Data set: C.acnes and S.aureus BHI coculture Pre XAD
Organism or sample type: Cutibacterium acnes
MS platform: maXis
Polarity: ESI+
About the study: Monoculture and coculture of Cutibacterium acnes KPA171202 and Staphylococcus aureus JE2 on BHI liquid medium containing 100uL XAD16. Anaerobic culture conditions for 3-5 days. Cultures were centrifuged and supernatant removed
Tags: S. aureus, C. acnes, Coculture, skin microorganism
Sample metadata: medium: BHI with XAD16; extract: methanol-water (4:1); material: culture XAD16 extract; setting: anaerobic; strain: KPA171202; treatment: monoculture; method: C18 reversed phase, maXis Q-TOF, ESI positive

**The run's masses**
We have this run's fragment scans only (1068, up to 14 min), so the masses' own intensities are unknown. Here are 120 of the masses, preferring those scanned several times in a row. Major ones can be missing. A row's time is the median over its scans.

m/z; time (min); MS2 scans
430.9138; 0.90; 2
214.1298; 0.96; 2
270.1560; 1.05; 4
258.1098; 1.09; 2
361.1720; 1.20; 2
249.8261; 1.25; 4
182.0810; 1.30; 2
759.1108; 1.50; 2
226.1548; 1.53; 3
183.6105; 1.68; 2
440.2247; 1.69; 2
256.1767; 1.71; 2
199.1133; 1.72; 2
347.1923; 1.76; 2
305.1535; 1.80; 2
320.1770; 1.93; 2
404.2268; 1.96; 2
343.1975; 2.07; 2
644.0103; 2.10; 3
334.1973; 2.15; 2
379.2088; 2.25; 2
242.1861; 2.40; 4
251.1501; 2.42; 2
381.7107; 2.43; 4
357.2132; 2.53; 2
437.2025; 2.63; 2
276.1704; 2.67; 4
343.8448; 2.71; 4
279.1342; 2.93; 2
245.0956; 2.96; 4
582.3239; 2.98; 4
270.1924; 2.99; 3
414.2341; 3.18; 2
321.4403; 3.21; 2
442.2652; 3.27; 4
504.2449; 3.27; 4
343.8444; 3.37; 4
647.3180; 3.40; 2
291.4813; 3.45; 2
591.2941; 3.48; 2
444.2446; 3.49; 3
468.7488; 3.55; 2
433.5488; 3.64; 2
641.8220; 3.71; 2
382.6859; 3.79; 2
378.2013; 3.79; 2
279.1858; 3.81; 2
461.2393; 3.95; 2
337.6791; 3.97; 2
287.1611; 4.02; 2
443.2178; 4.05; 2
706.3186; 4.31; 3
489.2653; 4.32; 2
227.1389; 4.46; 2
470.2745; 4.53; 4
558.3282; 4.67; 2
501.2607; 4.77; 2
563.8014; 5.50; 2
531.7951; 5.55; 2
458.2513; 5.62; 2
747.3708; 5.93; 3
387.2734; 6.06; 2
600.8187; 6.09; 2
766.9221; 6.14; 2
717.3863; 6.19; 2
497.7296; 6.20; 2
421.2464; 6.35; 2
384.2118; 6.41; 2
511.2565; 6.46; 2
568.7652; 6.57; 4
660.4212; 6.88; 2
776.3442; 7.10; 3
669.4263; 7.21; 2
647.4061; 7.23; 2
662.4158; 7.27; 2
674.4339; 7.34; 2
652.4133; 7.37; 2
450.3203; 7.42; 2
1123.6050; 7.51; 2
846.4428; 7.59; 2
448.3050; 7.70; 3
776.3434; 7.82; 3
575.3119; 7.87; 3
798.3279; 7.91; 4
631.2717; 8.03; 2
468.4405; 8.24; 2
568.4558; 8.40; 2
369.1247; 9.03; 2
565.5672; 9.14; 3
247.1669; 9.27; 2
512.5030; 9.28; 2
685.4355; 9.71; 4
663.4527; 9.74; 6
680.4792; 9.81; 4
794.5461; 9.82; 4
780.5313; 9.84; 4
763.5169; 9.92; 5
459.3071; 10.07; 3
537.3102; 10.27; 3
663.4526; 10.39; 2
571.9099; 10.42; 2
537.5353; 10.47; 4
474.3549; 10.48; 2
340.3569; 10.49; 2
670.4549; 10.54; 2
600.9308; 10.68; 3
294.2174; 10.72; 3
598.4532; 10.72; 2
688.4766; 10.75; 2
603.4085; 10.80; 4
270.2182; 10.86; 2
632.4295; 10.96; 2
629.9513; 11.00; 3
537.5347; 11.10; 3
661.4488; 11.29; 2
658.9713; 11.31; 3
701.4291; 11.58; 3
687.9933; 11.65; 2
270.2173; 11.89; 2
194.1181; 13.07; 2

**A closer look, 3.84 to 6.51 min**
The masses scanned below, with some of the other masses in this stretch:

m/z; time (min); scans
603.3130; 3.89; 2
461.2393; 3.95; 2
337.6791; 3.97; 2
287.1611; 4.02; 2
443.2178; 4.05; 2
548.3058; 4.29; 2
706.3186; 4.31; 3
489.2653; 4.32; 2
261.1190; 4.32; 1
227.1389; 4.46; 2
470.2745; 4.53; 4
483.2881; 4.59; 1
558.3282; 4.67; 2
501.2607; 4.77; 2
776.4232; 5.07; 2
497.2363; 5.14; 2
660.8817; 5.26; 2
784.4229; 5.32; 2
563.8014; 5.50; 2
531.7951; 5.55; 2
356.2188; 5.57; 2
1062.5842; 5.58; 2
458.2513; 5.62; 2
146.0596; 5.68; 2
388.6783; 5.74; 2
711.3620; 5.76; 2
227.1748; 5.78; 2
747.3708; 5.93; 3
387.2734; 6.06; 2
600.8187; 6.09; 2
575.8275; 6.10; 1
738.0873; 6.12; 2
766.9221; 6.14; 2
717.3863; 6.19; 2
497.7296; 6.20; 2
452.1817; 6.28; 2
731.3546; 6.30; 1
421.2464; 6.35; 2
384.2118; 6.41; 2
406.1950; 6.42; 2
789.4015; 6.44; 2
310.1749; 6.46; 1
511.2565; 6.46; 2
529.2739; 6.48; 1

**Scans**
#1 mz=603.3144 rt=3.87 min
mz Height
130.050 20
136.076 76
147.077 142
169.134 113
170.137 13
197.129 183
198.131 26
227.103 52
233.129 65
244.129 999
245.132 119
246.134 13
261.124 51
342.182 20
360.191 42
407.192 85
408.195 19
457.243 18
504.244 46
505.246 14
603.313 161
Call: [M+H]+ of C29H42N6O8; probably CC(C)C(N)C(=O)N1CCCC1C(=O)NC(Cc1ccc(O)cc1)C(=O)N1CCCC1C(=O)NC(CCC(N)=O)C(=O)O or a near isomer. Likely class: Polypeptides.
Assigned peaks:
136.076 C8H10NO+
147.077 C5H11N2O3+
169.134 C9H17N2O+
197.129 C10H17N2O2+
233.129 C13H17N2O2+
244.129 C10H18N3O4+
261.124 C14H17N2O3+
504.244 C24H34N5O7+
603.313 C29H43N6O8+ (precursor)

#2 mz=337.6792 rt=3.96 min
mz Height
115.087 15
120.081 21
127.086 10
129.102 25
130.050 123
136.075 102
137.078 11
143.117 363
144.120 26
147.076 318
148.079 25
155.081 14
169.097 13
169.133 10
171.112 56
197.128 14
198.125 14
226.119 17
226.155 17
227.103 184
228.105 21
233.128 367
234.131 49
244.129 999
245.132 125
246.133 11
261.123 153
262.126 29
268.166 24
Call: Low-mass fragments fit 130.050 C5H8NO3+.

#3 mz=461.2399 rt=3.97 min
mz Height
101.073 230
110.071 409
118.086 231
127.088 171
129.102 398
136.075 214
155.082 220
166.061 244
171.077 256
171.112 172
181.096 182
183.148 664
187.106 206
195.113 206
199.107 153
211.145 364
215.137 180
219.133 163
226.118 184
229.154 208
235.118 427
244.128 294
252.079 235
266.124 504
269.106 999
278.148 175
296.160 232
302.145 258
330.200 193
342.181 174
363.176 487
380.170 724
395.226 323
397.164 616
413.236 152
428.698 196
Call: Mass differences fit CH4S to 413.236. Low-mass fragments fit 127.088 C6H11N2O+, 118.086 C5H12NO2+.

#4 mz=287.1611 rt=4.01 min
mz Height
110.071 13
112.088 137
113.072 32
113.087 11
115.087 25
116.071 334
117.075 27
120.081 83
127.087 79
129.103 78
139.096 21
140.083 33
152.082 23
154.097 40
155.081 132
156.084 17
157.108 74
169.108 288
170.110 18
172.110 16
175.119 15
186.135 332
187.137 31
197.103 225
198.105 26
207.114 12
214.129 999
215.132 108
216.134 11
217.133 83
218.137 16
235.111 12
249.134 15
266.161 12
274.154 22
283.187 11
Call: Low-mass fragments fit 120.081 C8H10N+, 116.071 C5H10NO2+.

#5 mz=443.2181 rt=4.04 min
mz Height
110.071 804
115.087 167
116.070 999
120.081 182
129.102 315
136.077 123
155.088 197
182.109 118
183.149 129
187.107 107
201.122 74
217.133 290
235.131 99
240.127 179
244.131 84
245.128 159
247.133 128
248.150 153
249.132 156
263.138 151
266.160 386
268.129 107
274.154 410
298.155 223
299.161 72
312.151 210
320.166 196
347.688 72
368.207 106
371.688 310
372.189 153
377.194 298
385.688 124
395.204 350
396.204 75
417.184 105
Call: Low-mass fragments fit 136.077 C8H10NO+, 120.081 C8H10N+, 116.070 C5H10NO2+, 115.087 C5H11N2O+.

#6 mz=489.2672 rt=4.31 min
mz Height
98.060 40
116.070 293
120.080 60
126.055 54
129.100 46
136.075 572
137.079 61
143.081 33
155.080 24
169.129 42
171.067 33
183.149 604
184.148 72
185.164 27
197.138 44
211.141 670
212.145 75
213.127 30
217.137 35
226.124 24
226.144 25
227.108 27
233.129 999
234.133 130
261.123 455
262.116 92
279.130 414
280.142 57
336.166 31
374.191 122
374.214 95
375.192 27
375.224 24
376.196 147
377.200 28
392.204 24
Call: [M+H]+ of C25H36N4O6; a weak lead is CC(C)CC(N)C(=O)N1CCCC1C(=O)NC(Cc1ccc(O)cc1)C(=O)N1CCCC1C(=O)O or something close to it. Likely class: Polypeptides.
Assigned peaks:
116.070 C5H10NO2+
120.080 C8H10N+
126.055 C6H8NO2+
136.075 C8H10NO+
183.149 C10H19N2O+
211.141 C6H19N4O4+
233.129 C13H17N2O2+
261.123 C14H17N2O3+
279.130 C9H19N4O6+
Ranked candidates for C25H36N4O6 [M+H]+:
CC(C)CC(N)C(=O)N1CCCC1C(=O)NC(Cc1ccc(O)cc1)C(=O)N1CCCC1C(=O)O 0.34
CCC(C)C(N)C(=O)N1CCCC1C(=O)NC(Cc1ccc(O)cc1)C(=O)N1CCCC1C(=O)O (in silico) 0.06
none of these 0.60

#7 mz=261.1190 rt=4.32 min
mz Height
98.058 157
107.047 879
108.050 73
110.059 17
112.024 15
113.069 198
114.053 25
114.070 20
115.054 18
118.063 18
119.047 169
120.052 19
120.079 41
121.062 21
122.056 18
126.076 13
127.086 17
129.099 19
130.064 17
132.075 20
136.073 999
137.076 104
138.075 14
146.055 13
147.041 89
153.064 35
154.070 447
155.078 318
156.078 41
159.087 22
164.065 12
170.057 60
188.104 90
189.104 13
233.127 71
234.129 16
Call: Candidate ion formulas, none certain: C9H17N4O5+ 0.08.

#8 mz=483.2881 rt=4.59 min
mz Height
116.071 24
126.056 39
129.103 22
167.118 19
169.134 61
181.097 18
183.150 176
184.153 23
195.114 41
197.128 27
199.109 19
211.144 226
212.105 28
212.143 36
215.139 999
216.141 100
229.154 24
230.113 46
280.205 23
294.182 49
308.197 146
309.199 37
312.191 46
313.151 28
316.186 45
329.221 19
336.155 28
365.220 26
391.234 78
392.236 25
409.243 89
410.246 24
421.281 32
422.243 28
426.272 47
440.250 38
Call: Candidate ion formulas, none certain: C25H43N2O5S+ 0.20.

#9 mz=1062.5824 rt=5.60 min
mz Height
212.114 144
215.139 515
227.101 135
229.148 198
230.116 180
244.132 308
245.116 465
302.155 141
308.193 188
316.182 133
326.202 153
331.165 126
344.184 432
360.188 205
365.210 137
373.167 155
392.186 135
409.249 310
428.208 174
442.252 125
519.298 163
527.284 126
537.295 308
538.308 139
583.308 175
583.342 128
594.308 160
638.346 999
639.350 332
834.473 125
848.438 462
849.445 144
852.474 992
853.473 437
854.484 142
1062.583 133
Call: Best ion formula, uncertain: C52H88NO21+.
Assigned peaks:
212.114 C7H18NO6+
229.148 C15H19NO+•
230.116 C14H16NO2+
244.132 C15H18NO2+
245.116 C15H17O3+
302.155 C21H20NO+
316.182 C23H24O+•
326.202 C25H26+•
331.165 C15H25NO7+•
360.188 C13H30NO10+
365.210 C24H29O3+
373.167 C21H25O6+
392.186 C24H26NO4+
409.249 C22H35NO6+•
428.208 C24H30NO6+
442.252 C33H32N+
834.473 C37H72NO19+
848.438 C41H68O18+•
849.445 C41H69O18+
852.474 C44H70NO15+
853.473 C40H71NO18+•
854.484 C41H74O18+•
1062.583 C52H88NO21+ (precursor)

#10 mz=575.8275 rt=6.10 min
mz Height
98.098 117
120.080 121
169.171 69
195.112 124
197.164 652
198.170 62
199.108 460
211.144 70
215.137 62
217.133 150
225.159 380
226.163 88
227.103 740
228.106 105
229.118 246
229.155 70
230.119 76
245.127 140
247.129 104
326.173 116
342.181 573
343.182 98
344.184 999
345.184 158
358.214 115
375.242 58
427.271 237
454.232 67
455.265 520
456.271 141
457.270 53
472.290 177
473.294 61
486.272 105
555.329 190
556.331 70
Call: Low-mass fragments fit 169.171 C10H21N2+, 98.098 C6H12N+.

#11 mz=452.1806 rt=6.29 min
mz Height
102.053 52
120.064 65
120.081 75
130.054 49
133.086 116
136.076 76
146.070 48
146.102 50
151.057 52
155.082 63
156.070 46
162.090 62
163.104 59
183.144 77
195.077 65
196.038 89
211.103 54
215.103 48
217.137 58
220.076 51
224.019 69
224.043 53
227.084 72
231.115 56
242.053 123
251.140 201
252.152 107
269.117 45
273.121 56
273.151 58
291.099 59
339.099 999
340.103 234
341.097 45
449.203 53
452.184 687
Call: C19H31N3NaO6S+; most likely C19H31N3O6S as [M+Na]+. No structure assigned. Likely class: Carboxylic acids and derivatives. This scan alone may not settle the call.
Assigned peaks:
120.081 C8H10N+
133.086 C6H13O3+
136.076 C8H10NO+
146.070 C6H9N3Na+
151.057 C9H11S+
155.082 C7H11N2O2+
162.090 C8H13NNaO+
195.077 C9H11N2O3+
217.137 C10H21N2OS+
273.121 C13H18N2NaO3+
452.184 C19H31N3NaO6S+ (precursor)

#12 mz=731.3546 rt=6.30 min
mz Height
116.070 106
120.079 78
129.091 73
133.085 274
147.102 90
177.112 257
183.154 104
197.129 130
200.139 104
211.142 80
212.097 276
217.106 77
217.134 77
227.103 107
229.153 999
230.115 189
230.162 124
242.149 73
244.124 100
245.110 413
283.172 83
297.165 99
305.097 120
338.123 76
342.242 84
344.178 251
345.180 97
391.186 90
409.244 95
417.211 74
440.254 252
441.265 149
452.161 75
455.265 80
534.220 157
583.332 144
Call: Low-mass fragments fit 147.102 C7H15O3+, 116.070 C5H10NO2+.

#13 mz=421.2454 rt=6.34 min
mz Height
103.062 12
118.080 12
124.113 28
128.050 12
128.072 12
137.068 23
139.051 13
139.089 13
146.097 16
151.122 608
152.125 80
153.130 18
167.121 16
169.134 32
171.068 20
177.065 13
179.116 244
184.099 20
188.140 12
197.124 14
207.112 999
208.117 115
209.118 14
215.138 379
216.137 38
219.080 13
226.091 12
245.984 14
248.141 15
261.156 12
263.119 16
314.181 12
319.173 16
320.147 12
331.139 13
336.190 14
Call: C21H33N4O5+; most likely C21H32N4O5 as [M+H]+. No structure assigned. Likely class: Carboxylic acids and derivatives.
Assigned peaks:
207.112 C11H15N2O2+

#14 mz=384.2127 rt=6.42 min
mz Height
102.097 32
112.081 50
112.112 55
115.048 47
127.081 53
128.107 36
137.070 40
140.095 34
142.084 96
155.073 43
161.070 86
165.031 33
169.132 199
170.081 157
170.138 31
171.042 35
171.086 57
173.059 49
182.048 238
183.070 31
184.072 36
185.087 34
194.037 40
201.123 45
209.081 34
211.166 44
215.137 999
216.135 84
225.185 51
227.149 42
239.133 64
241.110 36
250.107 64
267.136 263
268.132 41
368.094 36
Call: Best ion formula, uncertain: C18H30N3O6+. This scan alone may not settle the call.

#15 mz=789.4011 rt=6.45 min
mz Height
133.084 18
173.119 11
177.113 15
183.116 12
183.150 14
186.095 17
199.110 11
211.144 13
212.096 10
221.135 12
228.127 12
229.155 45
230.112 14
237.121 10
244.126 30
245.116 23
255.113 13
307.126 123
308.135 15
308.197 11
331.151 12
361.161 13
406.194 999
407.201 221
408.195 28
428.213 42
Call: Best ion formula, uncertain: C36H58N6NaO12+.

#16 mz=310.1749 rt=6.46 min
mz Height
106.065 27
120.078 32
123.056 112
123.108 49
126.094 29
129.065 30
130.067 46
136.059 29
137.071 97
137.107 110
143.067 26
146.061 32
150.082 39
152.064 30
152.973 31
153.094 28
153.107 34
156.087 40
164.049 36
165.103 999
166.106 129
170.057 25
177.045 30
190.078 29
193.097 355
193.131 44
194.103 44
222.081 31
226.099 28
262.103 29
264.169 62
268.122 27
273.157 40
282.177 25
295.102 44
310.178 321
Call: C15H24N3O4+; most likely C15H23N3O4 as [M+H]+. No structure assigned. Likely class: Carboxylic acids and derivatives.
Assigned peaks:
123.056 C6H7N2O+
137.071 C7H9N2O+
137.107 C8H13N2+
165.103 C9H13N2O+
193.097 C10H13N2O2+
264.169 C14H22N3O2+
310.178 C15H24N3O4+ (precursor)

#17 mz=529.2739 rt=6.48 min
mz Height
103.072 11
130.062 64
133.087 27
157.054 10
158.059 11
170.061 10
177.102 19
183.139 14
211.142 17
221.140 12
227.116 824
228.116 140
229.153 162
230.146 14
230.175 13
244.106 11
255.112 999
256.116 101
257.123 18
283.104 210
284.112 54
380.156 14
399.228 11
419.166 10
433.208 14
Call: Candidate ion formulas, none certain: C25H41N2O10+ 0.08.

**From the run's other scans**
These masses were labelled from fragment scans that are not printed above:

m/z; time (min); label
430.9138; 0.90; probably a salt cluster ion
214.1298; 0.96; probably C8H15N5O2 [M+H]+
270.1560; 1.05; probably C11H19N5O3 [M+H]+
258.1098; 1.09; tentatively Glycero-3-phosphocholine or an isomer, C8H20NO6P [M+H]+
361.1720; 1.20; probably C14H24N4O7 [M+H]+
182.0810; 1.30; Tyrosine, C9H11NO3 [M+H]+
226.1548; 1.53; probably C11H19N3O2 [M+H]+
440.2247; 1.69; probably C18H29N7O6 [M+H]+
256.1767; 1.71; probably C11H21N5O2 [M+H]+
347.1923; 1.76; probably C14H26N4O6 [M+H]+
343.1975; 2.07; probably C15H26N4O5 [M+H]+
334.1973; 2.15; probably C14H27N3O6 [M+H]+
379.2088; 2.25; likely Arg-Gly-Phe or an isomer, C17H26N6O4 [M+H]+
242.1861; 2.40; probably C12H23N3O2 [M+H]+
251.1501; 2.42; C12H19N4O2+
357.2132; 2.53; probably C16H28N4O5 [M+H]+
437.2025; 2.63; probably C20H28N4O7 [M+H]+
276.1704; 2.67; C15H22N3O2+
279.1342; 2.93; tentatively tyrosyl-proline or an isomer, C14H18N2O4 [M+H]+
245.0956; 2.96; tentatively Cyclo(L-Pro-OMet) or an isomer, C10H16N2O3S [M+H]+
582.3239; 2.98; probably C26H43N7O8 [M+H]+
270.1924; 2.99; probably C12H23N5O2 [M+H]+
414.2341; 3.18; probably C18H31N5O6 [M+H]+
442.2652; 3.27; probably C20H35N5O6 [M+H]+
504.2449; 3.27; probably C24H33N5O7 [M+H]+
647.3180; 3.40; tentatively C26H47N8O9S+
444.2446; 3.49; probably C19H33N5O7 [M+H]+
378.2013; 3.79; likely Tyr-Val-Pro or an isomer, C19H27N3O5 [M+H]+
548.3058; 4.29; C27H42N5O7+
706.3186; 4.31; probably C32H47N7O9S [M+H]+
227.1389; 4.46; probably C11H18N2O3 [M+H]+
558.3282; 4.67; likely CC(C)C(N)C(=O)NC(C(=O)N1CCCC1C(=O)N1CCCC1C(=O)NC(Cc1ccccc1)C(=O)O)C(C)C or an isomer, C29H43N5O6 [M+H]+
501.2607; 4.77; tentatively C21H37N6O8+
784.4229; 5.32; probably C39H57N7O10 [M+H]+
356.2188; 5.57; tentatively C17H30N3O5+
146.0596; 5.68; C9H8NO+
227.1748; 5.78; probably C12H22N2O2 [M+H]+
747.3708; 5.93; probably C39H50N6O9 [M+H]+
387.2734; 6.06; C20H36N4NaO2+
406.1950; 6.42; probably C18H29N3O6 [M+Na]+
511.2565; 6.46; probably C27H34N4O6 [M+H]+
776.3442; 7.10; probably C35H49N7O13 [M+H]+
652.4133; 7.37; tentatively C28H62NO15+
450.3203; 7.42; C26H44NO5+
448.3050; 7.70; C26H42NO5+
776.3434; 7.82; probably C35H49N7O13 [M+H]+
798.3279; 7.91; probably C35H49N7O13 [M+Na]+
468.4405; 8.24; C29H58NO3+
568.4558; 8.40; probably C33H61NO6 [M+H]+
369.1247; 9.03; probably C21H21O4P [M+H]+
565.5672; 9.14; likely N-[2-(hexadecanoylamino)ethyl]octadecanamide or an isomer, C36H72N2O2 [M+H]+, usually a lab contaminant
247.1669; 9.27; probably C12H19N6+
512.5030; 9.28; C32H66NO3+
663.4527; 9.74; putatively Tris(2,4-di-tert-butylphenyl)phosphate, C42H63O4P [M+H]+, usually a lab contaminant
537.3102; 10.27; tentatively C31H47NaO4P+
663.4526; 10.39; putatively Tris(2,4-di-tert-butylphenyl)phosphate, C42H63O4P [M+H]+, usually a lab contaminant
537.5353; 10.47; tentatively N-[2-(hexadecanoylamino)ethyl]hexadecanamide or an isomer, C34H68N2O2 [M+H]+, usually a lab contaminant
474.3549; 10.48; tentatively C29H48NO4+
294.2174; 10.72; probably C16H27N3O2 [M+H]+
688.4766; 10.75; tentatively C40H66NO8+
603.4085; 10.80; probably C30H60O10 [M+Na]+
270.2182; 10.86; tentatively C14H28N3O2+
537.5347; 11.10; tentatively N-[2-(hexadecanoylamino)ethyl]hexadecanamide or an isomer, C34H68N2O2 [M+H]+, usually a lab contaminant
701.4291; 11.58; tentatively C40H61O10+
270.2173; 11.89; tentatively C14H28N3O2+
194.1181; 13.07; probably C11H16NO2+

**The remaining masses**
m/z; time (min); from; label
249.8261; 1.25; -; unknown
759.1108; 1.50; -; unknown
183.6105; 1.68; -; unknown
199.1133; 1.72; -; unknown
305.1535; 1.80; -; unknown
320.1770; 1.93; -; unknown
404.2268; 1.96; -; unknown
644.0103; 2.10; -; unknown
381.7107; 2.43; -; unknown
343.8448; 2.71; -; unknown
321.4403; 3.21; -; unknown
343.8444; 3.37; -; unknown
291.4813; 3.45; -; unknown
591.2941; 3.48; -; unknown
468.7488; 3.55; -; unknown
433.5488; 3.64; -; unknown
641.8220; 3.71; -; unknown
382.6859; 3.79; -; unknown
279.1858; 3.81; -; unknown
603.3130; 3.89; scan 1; likely CC(C)C(N)C(=O)N1CCCC1C(=O)NC(Cc1ccc(O)cc1)C(=O)N1CCCC1C(=O)NC(CCC(N)=O)C(=O)O or an isomer, C29H42N6O8 [M+H]+
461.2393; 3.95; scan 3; unknown
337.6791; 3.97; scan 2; unknown
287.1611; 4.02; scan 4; unknown
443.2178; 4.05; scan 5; unknown
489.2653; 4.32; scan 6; tentatively CC(C)CC(N)C(=O)N1CCCC1C(=O)NC(Cc1ccc(O)cc1)C(=O)N1CCCC1C(=O)O or an isomer, C25H36N4O6 [M+H]+
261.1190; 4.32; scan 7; unknown
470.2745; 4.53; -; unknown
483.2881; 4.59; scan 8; unknown
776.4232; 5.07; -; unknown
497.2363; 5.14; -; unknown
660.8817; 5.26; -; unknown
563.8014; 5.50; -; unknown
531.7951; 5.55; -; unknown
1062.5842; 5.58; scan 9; tentatively C52H88NO21+
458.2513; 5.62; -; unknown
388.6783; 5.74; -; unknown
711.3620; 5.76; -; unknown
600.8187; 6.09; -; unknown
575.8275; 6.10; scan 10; unknown
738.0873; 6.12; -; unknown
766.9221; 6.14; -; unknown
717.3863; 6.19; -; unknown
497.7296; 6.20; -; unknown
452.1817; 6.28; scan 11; probably C19H31N3O6S [M+Na]+
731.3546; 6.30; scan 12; unknown
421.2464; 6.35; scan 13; probably C21H32N4O5 [M+H]+
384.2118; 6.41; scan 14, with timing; probably [M+H]+ of the molecule that gives 406.1950 (C18H29N3O6)
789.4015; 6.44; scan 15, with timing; probably [2M+Na]+ of the molecule that gives 406.1950 (C18H29N3O6)
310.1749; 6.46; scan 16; probably C15H23N3O4 [M+H]+
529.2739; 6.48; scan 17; unknown
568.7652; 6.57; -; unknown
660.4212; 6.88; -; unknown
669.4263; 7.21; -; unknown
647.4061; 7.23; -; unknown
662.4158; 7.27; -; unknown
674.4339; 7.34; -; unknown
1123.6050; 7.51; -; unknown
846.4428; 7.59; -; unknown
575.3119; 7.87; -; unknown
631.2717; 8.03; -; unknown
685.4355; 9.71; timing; probably [M+Na]+ of the molecule that gives 663.4527 (putatively Tris(2,4-di-tert-butylphenyl)phosphate), usually a lab contaminant
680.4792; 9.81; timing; probably [M+NH4]+ of the molecule that gives 663.4527 (putatively Tris(2,4-di-tert-butylphenyl)phosphate), usually a lab contaminant
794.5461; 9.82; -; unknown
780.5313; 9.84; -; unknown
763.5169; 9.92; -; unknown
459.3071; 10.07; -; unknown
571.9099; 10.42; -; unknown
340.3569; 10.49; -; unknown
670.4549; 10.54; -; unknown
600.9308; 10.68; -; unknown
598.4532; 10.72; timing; probably [M+NH4]+ of the molecule that gives 603.4085 (C30H60O10)
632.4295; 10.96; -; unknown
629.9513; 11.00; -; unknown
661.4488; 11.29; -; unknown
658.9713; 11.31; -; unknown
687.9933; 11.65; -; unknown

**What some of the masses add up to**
- At 6.42 min, 3 masses probably come from one molecule, C18H29N3O6: 406.1950 [M+Na]+, 384.2118 [M+H]+ and 789.4015 [2M+Na]+.
- At 9.74 min, 3 masses probably come from one molecule, putatively Tris(2,4-di-tert-butylphenyl)phosphate (C42H63O4P), usually a lab contaminant: 663.4527 [M+H]+, 685.4355 [M+Na]+ and 680.4792 [M+NH4]+.
- At 10.80 min, 2 masses probably come from one molecule, C30H60O10: 603.4085 [M+Na]+ and 598.4532 [M+NH4]+.